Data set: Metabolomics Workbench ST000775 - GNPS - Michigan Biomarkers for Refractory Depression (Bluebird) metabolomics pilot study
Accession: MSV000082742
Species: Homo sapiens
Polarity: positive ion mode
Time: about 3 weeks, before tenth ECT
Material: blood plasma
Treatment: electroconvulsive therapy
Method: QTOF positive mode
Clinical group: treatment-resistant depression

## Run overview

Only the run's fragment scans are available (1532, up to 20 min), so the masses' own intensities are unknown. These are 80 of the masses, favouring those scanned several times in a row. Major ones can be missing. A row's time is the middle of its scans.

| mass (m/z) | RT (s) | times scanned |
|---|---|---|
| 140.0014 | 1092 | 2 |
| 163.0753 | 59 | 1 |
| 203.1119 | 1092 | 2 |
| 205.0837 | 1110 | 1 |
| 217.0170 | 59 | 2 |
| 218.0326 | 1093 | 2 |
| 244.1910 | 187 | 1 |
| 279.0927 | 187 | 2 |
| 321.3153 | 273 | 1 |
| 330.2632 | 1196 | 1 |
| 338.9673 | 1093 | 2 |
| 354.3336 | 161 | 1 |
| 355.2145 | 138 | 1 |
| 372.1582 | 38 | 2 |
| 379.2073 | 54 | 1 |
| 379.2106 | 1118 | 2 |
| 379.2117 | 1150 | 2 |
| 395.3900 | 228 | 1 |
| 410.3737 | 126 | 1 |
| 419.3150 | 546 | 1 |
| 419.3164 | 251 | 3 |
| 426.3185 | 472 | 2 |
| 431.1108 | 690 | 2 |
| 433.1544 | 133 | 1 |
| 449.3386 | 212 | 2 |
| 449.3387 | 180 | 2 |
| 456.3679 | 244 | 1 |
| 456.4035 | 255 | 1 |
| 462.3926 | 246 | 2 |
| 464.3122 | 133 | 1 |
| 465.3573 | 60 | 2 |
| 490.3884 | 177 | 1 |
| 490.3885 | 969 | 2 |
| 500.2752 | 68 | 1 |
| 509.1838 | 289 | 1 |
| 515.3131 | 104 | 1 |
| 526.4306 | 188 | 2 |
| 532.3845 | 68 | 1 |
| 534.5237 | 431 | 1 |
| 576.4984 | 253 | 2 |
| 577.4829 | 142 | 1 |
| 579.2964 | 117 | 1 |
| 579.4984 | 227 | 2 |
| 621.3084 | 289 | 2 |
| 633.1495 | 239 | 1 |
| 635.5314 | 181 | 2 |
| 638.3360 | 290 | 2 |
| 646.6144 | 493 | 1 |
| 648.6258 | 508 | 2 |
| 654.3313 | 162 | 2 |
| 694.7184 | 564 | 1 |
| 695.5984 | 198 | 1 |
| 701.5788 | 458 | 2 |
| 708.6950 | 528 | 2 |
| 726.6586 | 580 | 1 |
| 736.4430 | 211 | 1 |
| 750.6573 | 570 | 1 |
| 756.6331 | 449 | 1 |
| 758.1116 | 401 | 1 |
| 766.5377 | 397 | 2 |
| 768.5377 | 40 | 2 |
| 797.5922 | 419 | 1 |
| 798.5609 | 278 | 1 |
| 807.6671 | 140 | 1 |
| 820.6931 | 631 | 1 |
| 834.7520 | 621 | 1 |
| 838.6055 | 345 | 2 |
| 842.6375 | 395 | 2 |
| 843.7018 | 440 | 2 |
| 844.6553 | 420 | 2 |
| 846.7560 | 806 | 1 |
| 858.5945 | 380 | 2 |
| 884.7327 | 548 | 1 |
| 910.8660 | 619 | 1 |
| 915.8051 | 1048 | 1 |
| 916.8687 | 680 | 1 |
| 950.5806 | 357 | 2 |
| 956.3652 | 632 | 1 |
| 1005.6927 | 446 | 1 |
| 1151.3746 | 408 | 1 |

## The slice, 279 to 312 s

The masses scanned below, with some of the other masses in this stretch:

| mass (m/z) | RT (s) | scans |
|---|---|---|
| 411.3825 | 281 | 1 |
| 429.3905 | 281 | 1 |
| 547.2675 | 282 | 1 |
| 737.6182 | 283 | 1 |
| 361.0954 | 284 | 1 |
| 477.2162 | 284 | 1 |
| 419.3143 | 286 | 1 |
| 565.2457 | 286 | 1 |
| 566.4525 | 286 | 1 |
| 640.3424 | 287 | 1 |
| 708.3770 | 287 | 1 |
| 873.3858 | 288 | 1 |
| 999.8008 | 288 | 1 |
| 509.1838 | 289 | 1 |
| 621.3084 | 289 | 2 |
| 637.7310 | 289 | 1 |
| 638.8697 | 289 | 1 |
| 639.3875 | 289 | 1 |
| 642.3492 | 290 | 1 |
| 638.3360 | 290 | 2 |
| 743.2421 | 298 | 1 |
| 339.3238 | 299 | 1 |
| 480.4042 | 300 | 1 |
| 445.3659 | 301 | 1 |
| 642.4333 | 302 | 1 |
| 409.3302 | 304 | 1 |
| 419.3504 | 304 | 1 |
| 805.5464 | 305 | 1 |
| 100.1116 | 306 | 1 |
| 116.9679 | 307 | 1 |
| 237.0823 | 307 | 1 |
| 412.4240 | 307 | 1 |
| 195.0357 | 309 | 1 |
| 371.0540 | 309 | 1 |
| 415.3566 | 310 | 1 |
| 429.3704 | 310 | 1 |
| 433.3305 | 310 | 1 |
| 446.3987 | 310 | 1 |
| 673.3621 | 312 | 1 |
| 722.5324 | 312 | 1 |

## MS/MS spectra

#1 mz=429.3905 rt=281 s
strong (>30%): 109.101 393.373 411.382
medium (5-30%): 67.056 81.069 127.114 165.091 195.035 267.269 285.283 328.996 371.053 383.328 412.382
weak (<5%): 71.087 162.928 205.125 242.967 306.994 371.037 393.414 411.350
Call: Best ion formula, uncertain: C26H53O4+. The call may need more than this one scan.
Assigned peaks: 411.382 C26H51O3+ (loss of H2O); 393.373 C26H49O2+ (loss of 2 H2O); 267.269 C18H35O+; 109.101 C8H13+; 81.069 C6H9+

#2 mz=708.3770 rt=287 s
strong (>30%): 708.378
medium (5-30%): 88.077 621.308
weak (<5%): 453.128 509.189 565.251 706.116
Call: Small ions: 88.077 C4H10NO+. Ranked ion formulas (unconfirmed): C33H58NO15+, score 0.33.

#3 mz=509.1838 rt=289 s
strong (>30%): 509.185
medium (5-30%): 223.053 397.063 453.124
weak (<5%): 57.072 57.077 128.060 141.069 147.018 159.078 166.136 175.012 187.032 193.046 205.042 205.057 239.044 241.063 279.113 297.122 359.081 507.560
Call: Likely metal adduct ion.

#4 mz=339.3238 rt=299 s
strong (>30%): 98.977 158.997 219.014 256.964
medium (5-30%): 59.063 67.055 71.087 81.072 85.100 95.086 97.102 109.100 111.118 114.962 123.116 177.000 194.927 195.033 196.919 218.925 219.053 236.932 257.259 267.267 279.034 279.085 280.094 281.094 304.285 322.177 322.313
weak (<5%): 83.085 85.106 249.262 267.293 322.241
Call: Small ions: 97.102 C7H13+, 95.086 C7H11+, 85.100 C6H13+, 67.055 C5H7+.

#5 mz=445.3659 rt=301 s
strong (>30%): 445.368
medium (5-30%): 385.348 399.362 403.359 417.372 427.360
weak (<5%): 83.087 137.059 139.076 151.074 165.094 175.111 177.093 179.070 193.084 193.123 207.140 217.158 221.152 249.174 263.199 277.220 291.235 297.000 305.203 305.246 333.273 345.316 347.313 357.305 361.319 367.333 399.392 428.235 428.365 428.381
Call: Composition C29H49O3+; not identified further. This scan alone may not settle the call.
Assigned peaks: 445.368 C29H49O3+ precursor; 417.372 C28H49O2+ (loss of CO); 403.359 C27H47O2+ (loss of C2H2O); 399.362 C28H47O+ (loss of CH2O2); 385.348 C27H45O+ (loss of C2H4O2); 345.316 C24H41O+; 305.246 C20H33O2+; 217.158 C15H21O+; 193.123 C12H17O2+; 179.070 C10H11O3+; 175.111 C12H15O+; 139.076 C8H11O2+; 137.059 C8H9O2+
Chance of each structure for C29H48O3 [M+H]+: CC(=O)Oc1cc(C)c2c(c1)CCC(C)(CCCC(C)CCCC(C)CCCC(C)C)O2 0.16; CC(=CCC1=C(C)C(=O)C2(C)OC2(C)C1=O)CCCC(C)CCCC(C)CCCC(C)C 0.04; Cc1c(C)c2c(c(C)c1O)CC(=O)C(C)(CCCC(C)CCCC(C)CCCC(C)C)O2 0.03; something else 0.77

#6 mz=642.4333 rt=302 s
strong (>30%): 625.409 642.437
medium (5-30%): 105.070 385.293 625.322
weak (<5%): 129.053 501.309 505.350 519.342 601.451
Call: Best ion formula, uncertain: C38H60NO7+.
Assigned peaks: 642.437 C38H60NO7+ precursor; 625.409 C38H57O7+ (loss of NH3); 385.293 C22H41O5+; 105.070 C8H9+
Chance of each structure for C38H56O7 [M+NH4]+: CCCCCCCCCCCCCCCC(=O)OCC(O)C1OC(c2ccc(C)cc2)OC2COC(c3ccc(C)cc3)OC21 (in silico) 0.10; something else 0.90

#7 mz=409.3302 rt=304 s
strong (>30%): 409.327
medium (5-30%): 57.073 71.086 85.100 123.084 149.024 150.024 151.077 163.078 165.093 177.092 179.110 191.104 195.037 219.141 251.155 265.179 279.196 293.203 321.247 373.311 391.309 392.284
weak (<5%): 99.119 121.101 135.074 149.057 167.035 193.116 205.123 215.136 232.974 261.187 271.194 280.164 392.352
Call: Precursor loses 2 H2O to 373.311. Small ions: 121.101 C9H13+, 71.086 C5H11+.

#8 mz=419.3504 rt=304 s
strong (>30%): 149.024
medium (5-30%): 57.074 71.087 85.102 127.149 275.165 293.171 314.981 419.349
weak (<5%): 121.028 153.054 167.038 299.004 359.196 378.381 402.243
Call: Best ion formula, uncertain: C27H47O3+. Possibly formed in the source.

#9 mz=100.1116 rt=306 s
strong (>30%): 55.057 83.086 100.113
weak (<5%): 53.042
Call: Best ion formula, uncertain: C6H14N+. This scan alone may not settle the call.

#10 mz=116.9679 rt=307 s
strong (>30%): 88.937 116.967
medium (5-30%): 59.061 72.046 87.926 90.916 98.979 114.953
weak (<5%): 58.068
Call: Likely inorganic or metal-containing ion.

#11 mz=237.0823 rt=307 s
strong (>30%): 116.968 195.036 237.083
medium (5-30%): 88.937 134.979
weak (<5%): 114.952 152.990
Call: Likely inorganic or metal-containing ion.

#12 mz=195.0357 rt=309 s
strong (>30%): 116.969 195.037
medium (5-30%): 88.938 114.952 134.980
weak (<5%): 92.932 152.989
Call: Likely inorganic or metal-containing ion.

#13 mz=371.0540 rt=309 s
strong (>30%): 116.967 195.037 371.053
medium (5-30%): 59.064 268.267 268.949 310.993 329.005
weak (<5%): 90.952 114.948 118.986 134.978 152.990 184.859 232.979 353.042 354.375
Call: Likely metal adduct ion.

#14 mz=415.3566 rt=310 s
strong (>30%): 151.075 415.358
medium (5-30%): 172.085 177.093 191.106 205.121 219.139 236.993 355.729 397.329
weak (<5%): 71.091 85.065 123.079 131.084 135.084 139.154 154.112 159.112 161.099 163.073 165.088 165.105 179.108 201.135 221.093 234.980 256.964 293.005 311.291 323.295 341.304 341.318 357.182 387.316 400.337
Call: Best ion formula, uncertain: C28H47O2+. This scan alone may not settle the call.
Assigned peaks: 415.358 C28H47O2+ precursor; 323.295 C21H39O2+ (loss of C7H8); 219.139 C14H19O2+; 191.106 C12H15O2+; 151.075 C9H11O2+; 85.065 C5H9O+
Chance of each structure for C28H46O2 [M+H]+: CC(C)=CCCC(C)CCCC(C)CCCC1(C)CCc2cc(O)c(C)c(C)c2O1 0.12; CC(=CCCC1(C)CCc2cc(O)c(C)c(C)c2O1)CCCC(C)CCCC(C)C 0.12; CC(=CCCC(C)CCCC1(C)CCc2cc(O)c(C)c(C)c2O1)CCCC(C)C 0.12; CC(C)=CCCC(C)CCCC(C)CCCC1(C)CCc2c(C)c(O)cc(C)c2O1 0.10; CC(=CCCC(C)CCCC1(C)CCc2c(C)c(O)cc(C)c2O1)CCCC(C)C 0.10; something else 0.44

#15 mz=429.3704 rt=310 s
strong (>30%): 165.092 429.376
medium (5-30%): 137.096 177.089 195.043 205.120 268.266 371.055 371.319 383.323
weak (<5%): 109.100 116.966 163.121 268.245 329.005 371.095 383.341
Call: Ranked ion formulas (unconfirmed): C29H49O2+, score 0.09.

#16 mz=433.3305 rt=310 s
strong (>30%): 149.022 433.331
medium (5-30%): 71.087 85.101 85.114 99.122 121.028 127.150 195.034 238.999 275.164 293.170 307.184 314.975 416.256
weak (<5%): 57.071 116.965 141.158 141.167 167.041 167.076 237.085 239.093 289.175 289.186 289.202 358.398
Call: Composition C27H45O4+; not identified further. This scan alone may not settle the call.

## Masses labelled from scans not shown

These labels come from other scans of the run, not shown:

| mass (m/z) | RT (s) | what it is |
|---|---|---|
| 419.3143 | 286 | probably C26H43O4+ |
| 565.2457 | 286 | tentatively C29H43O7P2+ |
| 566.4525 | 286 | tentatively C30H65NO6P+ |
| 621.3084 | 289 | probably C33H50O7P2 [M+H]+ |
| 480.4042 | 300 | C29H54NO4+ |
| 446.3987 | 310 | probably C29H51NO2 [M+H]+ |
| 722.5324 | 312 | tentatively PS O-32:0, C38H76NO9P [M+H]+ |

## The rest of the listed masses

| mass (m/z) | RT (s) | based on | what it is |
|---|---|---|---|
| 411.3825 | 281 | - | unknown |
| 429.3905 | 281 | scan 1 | tentatively C26H53O4+ |
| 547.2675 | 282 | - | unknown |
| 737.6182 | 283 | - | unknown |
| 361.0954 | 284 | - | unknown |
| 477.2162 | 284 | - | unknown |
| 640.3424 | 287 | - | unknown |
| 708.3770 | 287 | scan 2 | unknown |
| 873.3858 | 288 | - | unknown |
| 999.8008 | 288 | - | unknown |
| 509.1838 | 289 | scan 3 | probably a metal adduct ion |
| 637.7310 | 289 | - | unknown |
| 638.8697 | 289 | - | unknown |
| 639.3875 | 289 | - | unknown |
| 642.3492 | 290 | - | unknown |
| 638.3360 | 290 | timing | probably [M+NH4]+ of the molecule that gives 621.3084 (C33H50O7P2) |
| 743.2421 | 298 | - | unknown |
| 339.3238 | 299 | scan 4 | unknown |
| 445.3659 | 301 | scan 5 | probably C29H49O3+ |
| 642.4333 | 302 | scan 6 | tentatively C38H60NO7+ |
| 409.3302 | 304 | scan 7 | unknown |
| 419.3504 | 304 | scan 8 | tentatively C27H47O3+ |
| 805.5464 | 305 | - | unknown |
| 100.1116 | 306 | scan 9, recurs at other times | tentatively C6H14N+ (perhaps background, or a peak's tail) |
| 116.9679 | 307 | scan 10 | probably an inorganic or metal-containing ion |
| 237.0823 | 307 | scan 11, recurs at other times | probably an inorganic or metal-containing ion (perhaps background, or a peak's tail) |
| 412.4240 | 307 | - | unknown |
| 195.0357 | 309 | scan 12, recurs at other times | probably an inorganic or metal-containing ion (perhaps background, or a peak's tail) |
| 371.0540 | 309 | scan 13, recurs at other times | probably a metal adduct ion (perhaps background, or a peak's tail) |
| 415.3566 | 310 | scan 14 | tentatively C28H47O2+ |
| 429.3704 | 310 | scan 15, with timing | probably [M+H-NH3]+ of the molecule that gives 446.3987 (C29H51NO2) |
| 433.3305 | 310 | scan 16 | probably C27H45O4+ |
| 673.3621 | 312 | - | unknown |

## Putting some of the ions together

- At 289 s, 2 masses probably come from one molecule, C33H50O7P2: 621.3084 [M+H]+ and 638.3360 [M+NH4]+.
- At 310 s, 2 masses probably come from one molecule, C29H51NO2: 446.3987 [M+H]+ and 429.3704 [M+H-NH3]+.